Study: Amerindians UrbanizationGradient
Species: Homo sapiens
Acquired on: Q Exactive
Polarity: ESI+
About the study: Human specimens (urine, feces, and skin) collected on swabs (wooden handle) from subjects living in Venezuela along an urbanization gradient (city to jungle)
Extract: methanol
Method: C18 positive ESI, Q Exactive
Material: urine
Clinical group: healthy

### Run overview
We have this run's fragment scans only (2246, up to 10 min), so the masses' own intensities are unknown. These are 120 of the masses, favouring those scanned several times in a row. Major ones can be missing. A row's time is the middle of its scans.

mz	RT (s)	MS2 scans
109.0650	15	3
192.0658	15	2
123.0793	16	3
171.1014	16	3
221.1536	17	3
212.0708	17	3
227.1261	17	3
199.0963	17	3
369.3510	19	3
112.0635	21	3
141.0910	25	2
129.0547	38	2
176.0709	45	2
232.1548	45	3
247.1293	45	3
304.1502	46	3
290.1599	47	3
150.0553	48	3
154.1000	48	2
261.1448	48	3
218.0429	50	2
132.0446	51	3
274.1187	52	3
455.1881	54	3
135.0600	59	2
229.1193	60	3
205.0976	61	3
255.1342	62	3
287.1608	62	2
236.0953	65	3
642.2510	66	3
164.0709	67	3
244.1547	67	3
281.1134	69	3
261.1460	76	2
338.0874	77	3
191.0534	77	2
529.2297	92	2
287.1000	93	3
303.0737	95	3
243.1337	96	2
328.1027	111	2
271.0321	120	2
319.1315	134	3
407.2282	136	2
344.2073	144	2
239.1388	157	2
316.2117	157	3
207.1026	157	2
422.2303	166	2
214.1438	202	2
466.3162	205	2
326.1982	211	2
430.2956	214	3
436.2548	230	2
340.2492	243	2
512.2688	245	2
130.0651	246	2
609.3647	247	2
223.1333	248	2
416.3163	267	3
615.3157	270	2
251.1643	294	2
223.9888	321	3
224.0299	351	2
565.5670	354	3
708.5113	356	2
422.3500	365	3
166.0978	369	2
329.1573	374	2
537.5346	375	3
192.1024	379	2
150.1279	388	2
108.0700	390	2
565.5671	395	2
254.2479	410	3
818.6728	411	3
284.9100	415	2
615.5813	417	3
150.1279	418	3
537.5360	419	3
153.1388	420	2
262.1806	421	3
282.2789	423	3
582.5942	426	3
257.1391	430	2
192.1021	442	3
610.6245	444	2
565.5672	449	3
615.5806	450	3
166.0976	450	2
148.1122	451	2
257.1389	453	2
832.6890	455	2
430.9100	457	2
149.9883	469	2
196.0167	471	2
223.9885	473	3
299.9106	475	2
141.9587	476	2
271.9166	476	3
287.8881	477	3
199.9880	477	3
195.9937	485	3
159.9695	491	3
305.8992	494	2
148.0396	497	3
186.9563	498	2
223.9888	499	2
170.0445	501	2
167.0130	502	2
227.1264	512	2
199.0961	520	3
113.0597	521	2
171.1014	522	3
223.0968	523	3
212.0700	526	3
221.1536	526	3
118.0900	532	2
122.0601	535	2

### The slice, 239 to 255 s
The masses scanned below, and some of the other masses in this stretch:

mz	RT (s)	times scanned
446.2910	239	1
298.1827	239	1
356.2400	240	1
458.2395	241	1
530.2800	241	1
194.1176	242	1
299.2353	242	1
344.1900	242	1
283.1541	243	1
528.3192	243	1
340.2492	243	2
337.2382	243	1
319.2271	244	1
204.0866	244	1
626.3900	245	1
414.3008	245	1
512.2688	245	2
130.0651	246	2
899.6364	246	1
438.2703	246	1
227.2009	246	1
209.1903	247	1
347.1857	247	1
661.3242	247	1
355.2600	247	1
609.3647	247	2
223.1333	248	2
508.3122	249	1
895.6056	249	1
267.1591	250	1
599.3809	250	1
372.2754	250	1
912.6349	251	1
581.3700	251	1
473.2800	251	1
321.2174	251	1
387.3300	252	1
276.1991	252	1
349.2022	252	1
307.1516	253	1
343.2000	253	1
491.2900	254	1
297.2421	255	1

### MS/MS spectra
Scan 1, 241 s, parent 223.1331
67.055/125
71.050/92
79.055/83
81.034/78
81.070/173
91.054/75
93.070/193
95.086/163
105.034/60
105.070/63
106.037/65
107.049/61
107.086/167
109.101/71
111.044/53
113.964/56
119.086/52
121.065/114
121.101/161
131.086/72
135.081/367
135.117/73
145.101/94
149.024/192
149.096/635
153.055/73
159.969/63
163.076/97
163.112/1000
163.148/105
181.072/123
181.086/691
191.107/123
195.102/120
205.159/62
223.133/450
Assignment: Composition C13H19O3+; not identified further. Confidence 1.00.
Peak assignments:
- 67.055: C5H7+
- 71.050: C4H7O+
- 79.055: C6H7+
- 81.034: C5H5O+
- 81.070: C6H9+
- 91.054: C7H7+
- 93.070: C7H9+
- 95.086: C7H11+
- 105.034: C7H5O+
- 105.070: C8H9+
- 107.049: C7H7O+
- 107.086: C8H11+
- 109.101: C8H13+
- 111.044: C6H7O2+
- 119.086: C9H11+
- 121.065: C8H9O+
- 121.101: C9H13+
- 131.086: C10H11+ (loss of C3H8O3)
- 135.081: C9H11O+ (loss of C4H8O2)
- 135.117: C10H15+ (loss of C3H4O3)
- 145.101: C11H13+ (loss of C2H6O3)
- 149.096: C10H13O+ (loss of C3H6O2)
- 153.055: C8H9O3+ (loss of C5H10)
- 163.076: C10H11O2+ (loss of C3H8O)
- 163.112: C11H15O+ (loss of C2H4O2)
- 181.086: C10H13O3+ (loss of C3H6)
- 191.107: C12H15O2+ (loss of CH4O)
- 195.102: C11H15O3+ (loss of C2H4)
- 223.133: precursor

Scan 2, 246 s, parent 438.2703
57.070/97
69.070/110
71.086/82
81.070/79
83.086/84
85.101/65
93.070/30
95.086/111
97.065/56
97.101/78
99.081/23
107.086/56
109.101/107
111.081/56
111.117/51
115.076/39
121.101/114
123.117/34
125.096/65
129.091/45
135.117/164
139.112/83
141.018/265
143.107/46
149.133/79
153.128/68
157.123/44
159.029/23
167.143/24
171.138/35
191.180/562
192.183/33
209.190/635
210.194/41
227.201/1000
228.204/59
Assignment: C20H40NO9+; most likely C20H36O9 as [M+NH4]+. No structure assigned. Confidence 0.99. Likely class: Fatty Acyls.
Peak assignments:
- 57.070: C4H9+
- 69.070: C5H9+
- 71.086: C5H11+
- 81.070: C6H9+
- 83.086: C6H11+
- 85.101: C6H13+
- 95.086: C7H11+
- 97.065: C6H9O+
- 97.101: C7H13+
- 107.086: C8H11+
- 109.101: C8H13+
- 111.081: C7H11O+
- 111.117: C8H15+
- 121.101: C9H13+
- 125.096: C8H13O+
- 129.091: C7H13O2+
- 135.117: C10H15+
- 139.112: C9H15O+
- 141.018: C6H5O4+
- 143.107: C8H15O2+
- 149.133: C11H17+
- 153.128: C10H17O+
- 157.123: C9H17O2+
- 191.180: C14H23+
- 209.190: C14H25O+
- 227.201: C14H27O2+

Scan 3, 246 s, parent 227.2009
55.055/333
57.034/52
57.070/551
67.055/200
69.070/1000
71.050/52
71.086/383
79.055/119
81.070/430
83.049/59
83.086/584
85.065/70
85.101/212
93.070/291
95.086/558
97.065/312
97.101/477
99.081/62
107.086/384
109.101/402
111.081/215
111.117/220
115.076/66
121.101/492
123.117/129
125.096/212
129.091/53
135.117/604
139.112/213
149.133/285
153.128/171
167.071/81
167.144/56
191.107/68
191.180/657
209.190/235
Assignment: Composition C14H27O2+; not identified further. Possibly formed in the source. Confidence 1.00.
Peak assignments:
- 55.055: C4H7+
- 57.034: C3H5O+
- 57.070: C4H9+
- 67.055: C5H7+
- 69.070: C5H9+
- 71.050: C4H7O+
- 71.086: C5H11+
- 79.055: C6H7+
- 81.070: C6H9+
- 83.049: C5H7O+
- 83.086: C6H11+
- 85.065: C5H9O+
- 85.101: C6H13+
- 93.070: C7H9+
- 95.086: C7H11+
- 97.065: C6H9O+
- 97.101: C7H13+
- 99.081: C6H11O+
- 107.086: C8H11+
- 109.101: C8H13+
- 111.081: C7H11O+
- 111.117: C8H15+
- 115.076: C6H11O2+
- 121.101: C9H13+
- 123.117: C9H15+
- 125.096: C8H13O+
- 129.091: C7H13O2+ (loss of C7H14)
- 139.112: C9H15O+ (loss of C5H12O)
- 149.133: C11H17+
- 153.128: C10H17O+ (loss of C4H10O)
- 167.144: C11H19O+ (loss of C3H8O)
- 191.180: C14H23+ (loss of 2 H2O)
- 209.190: C14H25O+ (loss of H2O)

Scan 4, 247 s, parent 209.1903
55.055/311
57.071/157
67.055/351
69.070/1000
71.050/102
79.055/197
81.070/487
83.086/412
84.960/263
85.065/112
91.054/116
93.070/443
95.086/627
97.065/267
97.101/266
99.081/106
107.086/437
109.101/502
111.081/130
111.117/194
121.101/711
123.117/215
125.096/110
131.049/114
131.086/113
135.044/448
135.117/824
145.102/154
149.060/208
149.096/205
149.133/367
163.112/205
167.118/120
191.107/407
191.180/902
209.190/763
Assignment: Composition C14H25O+; not identified further. Confidence 1.00. Likely class: Fatty Acyls.
Peak assignments:
- 55.055: C4H7+
- 57.071: C4H9+
- 67.055: C5H7+
- 69.070: C5H9+
- 71.050: C4H7O+
- 79.055: C6H7+
- 81.070: C6H9+
- 83.086: C6H11+
- 85.065: C5H9O+
- 91.054: C7H7+
- 93.070: C7H9+
- 95.086: C7H11+
- 97.065: C6H9O+
- 97.101: C7H13+
- 99.081: C6H11O+
- 107.086: C8H11+
- 109.101: C8H13+
- 111.081: C7H11O+ (loss of C7H14)
- 111.117: C8H15+ (loss of C6H10O)
- 121.101: C9H13+ (loss of C5H12O)
- 123.117: C9H15+ (loss of C5H10O)
- 125.096: C8H13O+ (loss of C6H12)
- 135.117: C10H15+ (loss of C4H10O)
- 149.133: C11H17+ (loss of C3H8O)
- 191.180: C14H23+ (loss of H2O)
- 209.190: precursor

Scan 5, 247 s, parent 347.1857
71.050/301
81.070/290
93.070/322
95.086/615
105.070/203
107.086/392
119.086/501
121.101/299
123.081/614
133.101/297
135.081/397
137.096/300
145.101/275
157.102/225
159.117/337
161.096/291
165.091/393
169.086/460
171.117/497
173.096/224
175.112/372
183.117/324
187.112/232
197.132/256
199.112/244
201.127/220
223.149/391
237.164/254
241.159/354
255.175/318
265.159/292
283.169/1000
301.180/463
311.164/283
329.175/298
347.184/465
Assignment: Composition C20H27O5+; not identified further. Confidence 1.00.
Peak assignments:
- 71.050: C4H7O+
- 81.070: C6H9+
- 93.070: C7H9+
- 95.086: C7H11+
- 105.070: C8H9+
- 107.086: C8H11+
- 119.086: C9H11+
- 121.101: C9H13+
- 123.081: C8H11O+
- 133.101: C10H13+
- 135.081: C9H11O+
- 137.096: C9H13O+
- 145.101: C11H13+
- 157.102: C12H13+
- 159.117: C12H15+
- 161.096: C11H13O+
- 165.091: C10H13O2+
- 169.086: C9H13O3+
- 171.117: C13H15+
- 173.096: C12H13O+
- 175.112: C12H15O+
- 183.117: C14H15+
- 187.112: C13H15O+
- 197.132: C15H17+
- 199.112: C14H15O+
- 201.127: C14H17O+
- 223.149: C17H19+
- 237.164: C18H21+
- 241.159: C17H21O+
- 255.175: C18H23O+ (loss of C2H4O4)
- 265.159: C19H21O+
- 283.169: C19H23O2+ (loss of CH2O2 + H2O)
- 301.180: C19H25O3+ (loss of CH2O2)
- 311.164: C20H23O3+ (loss of 2 H2O)
- 329.175: C20H25O4+ (loss of H2O)
- 347.184: precursor

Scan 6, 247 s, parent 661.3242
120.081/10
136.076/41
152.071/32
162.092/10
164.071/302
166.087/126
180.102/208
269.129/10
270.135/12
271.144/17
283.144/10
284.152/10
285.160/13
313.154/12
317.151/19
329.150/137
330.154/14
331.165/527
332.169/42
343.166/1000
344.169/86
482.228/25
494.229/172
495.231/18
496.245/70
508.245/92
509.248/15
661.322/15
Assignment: Composition C36H45N4O8+; not identified further. Confidence 0.99.
Peak assignments:
- 136.076: C8H10NO+
- 164.071: C9H10NO2+
- 166.087: C9H12NO2+
- 180.102: C10H14NO2+
- 329.150: C18H21N2O4+
- 331.165: C18H23N2O4+
- 343.166: C19H23N2O4+
- 494.229: C27H32N3O6+
- 496.245: C27H34N3O6+
- 508.245: C28H34N3O6+
- 661.322: precursor

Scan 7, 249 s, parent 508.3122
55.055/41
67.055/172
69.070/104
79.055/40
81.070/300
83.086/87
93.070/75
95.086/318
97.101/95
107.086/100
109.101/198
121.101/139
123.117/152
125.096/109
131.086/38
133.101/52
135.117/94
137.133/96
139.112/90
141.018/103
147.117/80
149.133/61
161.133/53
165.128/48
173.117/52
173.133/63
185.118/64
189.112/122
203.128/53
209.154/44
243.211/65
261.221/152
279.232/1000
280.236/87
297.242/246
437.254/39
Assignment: C24H46NO10+; most likely C24H42O10 as [M+NH4]+. No structure assigned. Confidence 0.97. Likely class: Fatty Acyls.
Structure candidates for C24H42O10 [M+NH4]+, most likely first:
- 12-Hydroxy-13-O-glucuronoside-octadec-9Z-enoate, CCCCCC(O)C(CC=CCCCCCCCC(=O)O)OC1OC(C(=O)O)C(O)C(O)C1O: 0.11
- 12-O-Glucuronoside-13-hydroxyoctadec-9Z-enoate, CCCCCC(OC1OC(C(=O)O)C(O)C(O)C1O)C(O)CC=CCCCCCCCC(=O)O: 0.11
- 9-Hydroxy-10-O-glucuronoside-12Z-octadecenoate, CCCCCC=CCC(OC1OC(C(=O)O)C(O)C(O)C1O)C(O)CCCCCCCC(=O)O: 0.06
- 10-Hydroxy-octadec-12Z-enoate-9-glucuronide, CCCCCC=CCC(O)C(CCCCCCCC(=O)O)OC1OC(C(=O)O)C(O)C(O)C1O: 0.04
- none of these: 0.68
Peak assignments:
- 55.055: C4H7+
- 67.055: C5H7+
- 69.070: C5H9+
- 79.055: C6H7+
- 81.070: C6H9+
- 83.086: C6H11+
- 93.070: C7H9+
- 95.086: C7H11+
- 97.101: C7H13+
- 107.086: C8H11+
- 109.101: C8H13+
- 121.101: C9H13+
- 123.117: C9H15+
- 125.096: C8H13O+
- 133.101: C10H13+
- 135.117: C10H15+
- 137.133: C10H17+
- 139.112: C9H15O+
- 141.018: C6H5O4+
- 147.117: C11H15+
- 149.133: C11H17+
- 161.133: C12H17+
- 165.128: C11H17O+
- 173.117: C9H17O3+
- 173.133: C13H17+
- 185.118: C10H17O3+
- 189.112: C9H17O4+
- 203.128: C10H19O4+
- 209.154: C13H21O2+
- 243.211: C18H27+
- 261.221: C18H29O+
- 279.232: C18H31O2+
- 297.242: C18H33O3+

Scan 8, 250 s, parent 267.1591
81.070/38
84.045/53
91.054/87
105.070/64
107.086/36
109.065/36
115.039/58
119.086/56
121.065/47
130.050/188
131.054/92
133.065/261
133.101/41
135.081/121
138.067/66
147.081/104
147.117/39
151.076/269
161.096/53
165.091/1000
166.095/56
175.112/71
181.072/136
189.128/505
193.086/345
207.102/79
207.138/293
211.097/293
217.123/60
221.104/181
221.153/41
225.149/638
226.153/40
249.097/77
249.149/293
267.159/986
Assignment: Composition C15H23O4+; not identified further. Confidence 1.00.
Peak assignments:
- 91.054: C7H7+
- 105.070: C8H9+
- 115.039: C5H7O3+
- 119.086: C9H11+
- 121.065: C8H9O+
- 133.065: C9H9O+
- 133.101: C10H13+
- 135.081: C9H11O+
- 147.081: C10H11O+
- 151.076: C9H11O2+
- 161.096: C11H13O+
- 165.091: C10H13O2+
- 175.112: C12H15O+ (loss of C3H8O3)
- 189.128: C13H17O+ (loss of C2H6O3)
- 193.086: C11H13O3+ (loss of C4H10O)
- 207.102: C12H15O3+ (loss of C3H8O)
- 207.138: C13H19O2+ (loss of C2H4O2)
- 211.097: C11H15O4+ (loss of C4H8)
- 217.123: C14H17O2+
- 221.153: C14H21O2+ (loss of CH2O2)
- 225.149: C13H21O3+ (loss of C2H2O)
- 249.149: C15H21O3+ (loss of H2O)
- 267.159: precursor

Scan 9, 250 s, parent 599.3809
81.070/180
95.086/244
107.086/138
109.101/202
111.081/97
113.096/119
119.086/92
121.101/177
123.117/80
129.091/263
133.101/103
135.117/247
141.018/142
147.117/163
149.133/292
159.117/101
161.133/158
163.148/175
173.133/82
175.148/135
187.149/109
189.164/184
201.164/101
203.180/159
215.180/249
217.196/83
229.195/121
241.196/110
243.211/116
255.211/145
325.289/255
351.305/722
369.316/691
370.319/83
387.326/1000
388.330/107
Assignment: C32H55O10+; most likely C32H54O10 as [M+H]+. No structure assigned. Confidence 0.80.
Peak assignments:
- 81.070: C6H9+
- 95.086: C7H11+
- 107.086: C8H11+
- 109.101: C8H13+
- 111.081: C7H11O+
- 113.096: C7H13O+
- 119.086: C9H11+
- 121.101: C9H13+
- 123.117: C9H15+
- 129.091: C7H13O2+
- 133.101: C10H13+
- 135.117: C10H15+
- 141.018: C6H5O4+
- 147.117: C11H15+
- 149.133: C11H17+
- 159.117: C12H15+
- 161.133: C12H17+
- 163.148: C12H19+
- 173.133: C13H17+
- 175.148: C13H19+
- 187.149: C14H19+
- 189.164: C14H21+
- 201.164: C15H21+
- 203.180: C15H23+
- 215.180: C16H23+
- 217.196: C16H25+
- 229.195: C17H25+
- 241.196: C18H25+
- 243.211: C18H27+
- 255.211: C19H27+
- 325.289: C24H37+
- 369.316: C26H41O+
- 387.326: C26H43O2+

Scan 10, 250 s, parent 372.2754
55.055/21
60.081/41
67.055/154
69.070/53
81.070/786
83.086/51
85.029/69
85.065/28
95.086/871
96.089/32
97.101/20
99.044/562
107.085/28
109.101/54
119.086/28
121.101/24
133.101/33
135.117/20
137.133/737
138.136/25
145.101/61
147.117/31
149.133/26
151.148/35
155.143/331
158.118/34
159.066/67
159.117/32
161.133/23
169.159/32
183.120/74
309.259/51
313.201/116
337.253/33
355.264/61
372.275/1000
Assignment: Composition C20H38NO5+; not identified further. Confidence 0.99.
Peak assignments:
- 60.081: C3H10N+
- 67.055: C5H7+
- 69.070: C5H9+
- 81.070: C6H9+
- 83.086: C6H11+
- 85.029: C4H5O2+
- 95.086: C7H11+
- 99.044: C5H7O2+
- 109.101: C8H13+
- 137.133: C10H17+
- 145.101: C11H13+
- 151.148: C11H19+
- 155.143: C10H19O+
- 159.066: C7H11O4+
- 313.201: C17H29O5+ (loss of C3H9N)
- 372.275: precursor

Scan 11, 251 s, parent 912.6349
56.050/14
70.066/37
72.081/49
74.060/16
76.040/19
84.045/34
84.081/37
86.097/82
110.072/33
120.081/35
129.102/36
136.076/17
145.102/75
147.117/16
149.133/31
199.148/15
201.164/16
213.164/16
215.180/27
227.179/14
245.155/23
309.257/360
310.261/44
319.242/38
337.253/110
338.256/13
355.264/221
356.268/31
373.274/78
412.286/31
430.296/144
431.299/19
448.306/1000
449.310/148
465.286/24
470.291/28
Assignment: C52H86N3O10+; most likely C26H41NO5 as [2M+NH4]+. No structure assigned. This ion alone may not settle the call. Confidence 0.81.
Peak assignments:
- 72.081: C4H10N+
- 86.097: C5H12N+
- 145.102: C11H13+
- 309.257: C23H33+
- 337.253: C24H33O+
- 355.264: C24H35O2+
- 373.274: C24H37O3+
- 430.296: C26H40NO4+
- 448.306: C26H42NO5+

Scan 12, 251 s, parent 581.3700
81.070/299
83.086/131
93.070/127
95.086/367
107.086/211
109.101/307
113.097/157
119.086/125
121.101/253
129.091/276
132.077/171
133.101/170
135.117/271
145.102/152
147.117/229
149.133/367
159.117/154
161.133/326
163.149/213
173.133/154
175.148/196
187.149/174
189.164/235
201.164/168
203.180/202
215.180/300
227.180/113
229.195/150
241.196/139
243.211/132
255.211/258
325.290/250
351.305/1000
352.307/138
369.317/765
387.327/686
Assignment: Appears at about the same time as scan 9, and together they fit one molecule, C32H54O10, as [M+H]+ there and [M+H-H2O]+ here. That would make the ion C32H53O9+.
Peak assignments:
- 81.070: C6H9+
- 83.086: C6H11+
- 93.070: C7H9+
- 95.086: C7H11+
- 107.086: C8H11+
- 109.101: C8H13+
- 113.097: C7H13O+
- 119.086: C9H11+
- 121.101: C9H13+
- 129.091: C7H13O2+
- 133.101: C10H13+
- 135.117: C10H15+
- 145.102: C11H13+
- 147.117: C11H15+
- 149.133: C11H17+
- 159.117: C12H15+
- 161.133: C12H17+
- 163.149: C12H19+
- 173.133: C13H17+
- 175.148: C13H19+
- 187.149: C14H19+
- 189.164: C14H21+
- 201.164: C15H21+
- 203.180: C15H23+
- 215.180: C16H23+
- 227.180: C17H23+
- 229.195: C17H25+
- 241.196: C18H25+
- 243.211: C18H27+
- 255.211: C19H27+
- 325.290: C24H37+
- 351.305: C26H39+
- 369.317: C26H41O+
- 387.327: C26H43O2+

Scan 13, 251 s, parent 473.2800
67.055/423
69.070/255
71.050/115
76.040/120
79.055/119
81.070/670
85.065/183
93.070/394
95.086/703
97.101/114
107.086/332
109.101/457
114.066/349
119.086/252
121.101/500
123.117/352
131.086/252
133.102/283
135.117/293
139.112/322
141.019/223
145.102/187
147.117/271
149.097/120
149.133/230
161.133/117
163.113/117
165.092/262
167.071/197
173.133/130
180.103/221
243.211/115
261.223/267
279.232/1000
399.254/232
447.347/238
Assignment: By mass alone: 173.133 C13H17+, 163.113 C11H15O+, 161.133 C12H17+, 149.133 C11H17+, 147.117 C11H15+, 145.102 C11H13+, 141.019 C6H5O4+, 135.117 C10H15+, 133.102 C10H13+, 131.086 C10H11+, 123.117 C9H15+, 121.101 C9H13+, 119.086 C9H11+, 109.101 C8H13+, 107.086 C8H11+, 97.101 C7H13+, 95.086 C7H11+, 93.070 C7H9+, 81.070 C6H9+, 79.055 C6H7+, 76.040 C2H6NO2+, 71.050 C4H7O+, 69.070 C5H9+, 67.055 C5H7+. Ranked ion formulas (unconfirmed): C30H37N2O3+, score 0.21. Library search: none.

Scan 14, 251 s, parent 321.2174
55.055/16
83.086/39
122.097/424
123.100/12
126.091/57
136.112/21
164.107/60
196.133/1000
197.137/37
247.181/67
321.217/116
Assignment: C18H29N2O3+; most likely C18H28N2O3 as [M+H]+. No structure assigned. Confidence 0.86.
Peak assignments:
- 122.097: C8H12N+
- 126.091: C7H12NO+
- 164.107: C10H14NO+
- 196.133: C11H18NO2+
- 247.181: C15H23N2O+ (loss of C3H6O2)
- 321.217: precursor

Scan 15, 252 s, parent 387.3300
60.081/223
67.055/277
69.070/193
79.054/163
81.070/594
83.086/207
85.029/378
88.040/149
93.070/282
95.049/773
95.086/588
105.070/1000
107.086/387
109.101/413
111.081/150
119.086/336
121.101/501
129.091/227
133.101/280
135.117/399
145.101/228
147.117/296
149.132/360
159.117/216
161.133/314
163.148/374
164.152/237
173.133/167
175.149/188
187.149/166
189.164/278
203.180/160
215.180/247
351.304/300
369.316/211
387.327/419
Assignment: By mass alone: 173.133 C13H17+, 163.148 C12H19+, 161.133 C12H17+, 159.117 C12H15+, 149.132 C11H17+, 147.117 C11H15+, 145.101 C11H13+, 135.117 C10H15+, 133.101 C10H13+, 121.101 C9H13+, 119.086 C9H11+, 111.081 C7H11O+, 109.101 C8H13+, 107.086 C8H11+, 105.070 C8H9+, 95.086 C7H11+, 93.070 C7H9+, 88.040 C3H6NO2+, 85.029 C4H5O2+, 83.086 C6H11+, 81.070 C6H9+, 79.054 C6H7+, 69.070 C5H9+, 67.055 C5H7+, 60.081 C3H10N+. Possible markers: 85.029 (the acylcarnitine marker). No confident formula. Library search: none.

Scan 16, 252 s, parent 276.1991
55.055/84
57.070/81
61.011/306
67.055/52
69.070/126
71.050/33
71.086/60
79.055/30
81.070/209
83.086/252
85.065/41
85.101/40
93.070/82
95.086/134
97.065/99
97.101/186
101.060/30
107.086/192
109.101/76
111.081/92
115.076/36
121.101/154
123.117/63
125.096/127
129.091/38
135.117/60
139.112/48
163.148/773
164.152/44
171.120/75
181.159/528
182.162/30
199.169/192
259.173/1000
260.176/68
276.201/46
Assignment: Losses from the precursor: NH3 to 259.173. Ranked ion formulas (unconfirmed): C14H30NO2S+, score 0.90. Top candidate: [M+H]+ of C14H29NO2S. Assuming C14H30NO2S+: fragment formulas: 259.173 C14H27O2S+, 199.169 C12H23O2+, 181.159 C12H21O+, 171.120 C10H19S+, 163.148 C12H19+, 139.112 C9H15O+, 135.117 C10H15+, 125.096 C8H13O+, 123.117 C9H15+, 121.101 C9H13+, 111.081 C7H11O+, 109.101 C8H13+, 107.086 C8H11+, 97.101 C7H13+, 97.065 C6H9O+, 95.086 C7H11+, 93.070 C7H9+, 85.101 C6H13+, 85.065 C5H9O+, 83.086 C6H11+, 81.070 C6H9+, 71.086 C5H11+, 69.070 C5H9+, 67.055 C5H7+, 61.011 C2H5S+, 57.070 C4H9+, 55.055 C4H7+. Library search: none.

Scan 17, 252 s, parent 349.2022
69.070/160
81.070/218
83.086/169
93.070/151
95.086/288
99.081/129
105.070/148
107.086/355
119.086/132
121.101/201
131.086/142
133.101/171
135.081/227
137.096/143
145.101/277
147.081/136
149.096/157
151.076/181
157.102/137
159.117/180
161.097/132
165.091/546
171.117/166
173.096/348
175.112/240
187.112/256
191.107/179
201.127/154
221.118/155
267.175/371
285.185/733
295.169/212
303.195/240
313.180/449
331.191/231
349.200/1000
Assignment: C20H29O5+; most likely C20H28O5 as [M+H]+. No structure assigned. Confidence 0.78.
Peak assignments:
- 69.070: C5H9+
- 81.070: C6H9+
- 83.086: C6H11+
- 93.070: C7H9+
- 95.086: C7H11+
- 99.081: C6H11O+
- 105.070: C8H9+
- 107.086: C8H11+
- 119.086: C9H11+
- 121.101: C9H13+
- 131.086: C10H11+
- 133.101: C10H13+
- 135.081: C9H11O+
- 137.096: C9H13O+
- 145.101: C11H13+
- 147.081: C10H11O+
- 149.096: C10H13O+
- 151.076: C9H11O2+
- 157.102: C12H13+
- 159.117: C12H15+
- 161.097: C11H13O+
- 165.091: C10H13O2+
- 171.117: C13H15+
- 173.096: C12H13O+
- 175.112: C12H15O+
- 187.112: C13H15O+
- 191.107: C12H15O2+
- 201.127: C14H17O+
- 221.118: C13H17O3+
- 267.175: C19H23O+
- 285.185: C19H25O2+ (loss of CH2O2 + H2O)
- 295.169: C20H23O2+ (loss of 3 H2O)
- 303.195: C19H27O3+ (loss of CH2O2)
- 313.180: C20H25O3+ (loss of 2 H2O)
- 331.191: C20H27O4+ (loss of H2O)
- 349.200: precursor

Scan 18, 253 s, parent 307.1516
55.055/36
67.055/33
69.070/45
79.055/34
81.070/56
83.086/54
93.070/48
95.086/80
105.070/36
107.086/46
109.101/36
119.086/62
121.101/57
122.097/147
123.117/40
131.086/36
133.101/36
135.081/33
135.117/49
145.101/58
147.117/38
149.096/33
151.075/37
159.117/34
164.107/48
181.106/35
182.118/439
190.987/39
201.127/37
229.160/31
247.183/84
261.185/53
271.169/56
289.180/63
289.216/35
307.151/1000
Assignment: C15H24NaO5+; most likely C15H24O5 as [M+Na]+. No structure assigned.

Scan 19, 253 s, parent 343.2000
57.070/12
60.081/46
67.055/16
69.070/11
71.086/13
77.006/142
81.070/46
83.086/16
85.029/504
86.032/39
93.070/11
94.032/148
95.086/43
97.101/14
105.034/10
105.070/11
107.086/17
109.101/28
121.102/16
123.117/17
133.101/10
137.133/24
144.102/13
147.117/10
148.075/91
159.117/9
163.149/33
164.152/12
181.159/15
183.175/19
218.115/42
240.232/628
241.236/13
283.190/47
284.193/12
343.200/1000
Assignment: Appears at about the same time as scan 14, and the two masses fit one molecule, C18H28N2O3, as [M+H]+ there and [M+Na]+ here. That would make the ion C18H28N2NaO3+.

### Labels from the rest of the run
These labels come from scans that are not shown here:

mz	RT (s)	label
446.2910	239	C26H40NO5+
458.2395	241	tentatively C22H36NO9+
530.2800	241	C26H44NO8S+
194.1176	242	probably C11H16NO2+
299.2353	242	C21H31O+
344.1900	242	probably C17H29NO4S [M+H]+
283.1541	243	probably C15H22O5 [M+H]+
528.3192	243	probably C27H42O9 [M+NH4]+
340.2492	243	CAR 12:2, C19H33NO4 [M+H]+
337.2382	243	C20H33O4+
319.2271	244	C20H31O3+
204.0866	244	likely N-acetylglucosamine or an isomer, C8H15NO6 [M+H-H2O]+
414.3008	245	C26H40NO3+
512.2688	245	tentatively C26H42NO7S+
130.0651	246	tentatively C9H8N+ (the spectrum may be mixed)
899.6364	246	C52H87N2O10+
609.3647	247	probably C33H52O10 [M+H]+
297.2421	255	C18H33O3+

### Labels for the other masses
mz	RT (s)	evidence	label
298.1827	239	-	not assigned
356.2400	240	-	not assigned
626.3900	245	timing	probably [M+NH4]+ of the molecule that gives 609.3647 (C33H52O10)
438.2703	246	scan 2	probably C20H36O9 [M+NH4]+
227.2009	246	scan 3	C14H27O2+
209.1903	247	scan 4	C14H25O+
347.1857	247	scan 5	C20H27O5+
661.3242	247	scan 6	C36H45N4O8+
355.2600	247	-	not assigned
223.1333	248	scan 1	C13H19O3+
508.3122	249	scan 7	probably C24H42O10 [M+NH4]+
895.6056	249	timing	probably [2M+H]+ of the molecule that gives 912.6349 (C26H41NO5)
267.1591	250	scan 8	C15H23O4+
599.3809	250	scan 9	probably C32H54O10 [M+H]+
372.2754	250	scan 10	C20H38NO5+
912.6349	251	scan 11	probably C26H41NO5 [2M+NH4]+
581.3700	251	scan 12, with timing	probably [M+H-H2O]+ of the molecule that gives 599.3809 (C32H54O10)
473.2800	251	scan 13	not assigned
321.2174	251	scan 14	probably C18H28N2O3 [M+H]+
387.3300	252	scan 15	not assigned
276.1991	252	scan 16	not assigned
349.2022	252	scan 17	probably C20H28O5 [M+H]+
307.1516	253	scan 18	probably C15H24O5 [M+Na]+
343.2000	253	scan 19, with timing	probably [M+Na]+ of the molecule that gives 321.2174 (C18H28N2O3)
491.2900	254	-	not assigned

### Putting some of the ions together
- At 247 s, 2 masses probably come from one molecule, C33H52O10: 609.3647 [M+H]+ and 626.3900 [M+NH4]+.
- At 250 s, 2 masses probably come from one molecule, C32H54O10: 599.3809 [M+H]+ and 581.3700 [M+H-H2O]+.
- At 251 s, 2 masses probably come from one molecule, C26H41NO5: 912.6349 [2M+NH4]+ and 895.6056 [2M+H]+.
- At 251 s, 2 masses probably come from one molecule, C18H28N2O3: 321.2174 [M+H]+ and 343.2000 [M+Na]+.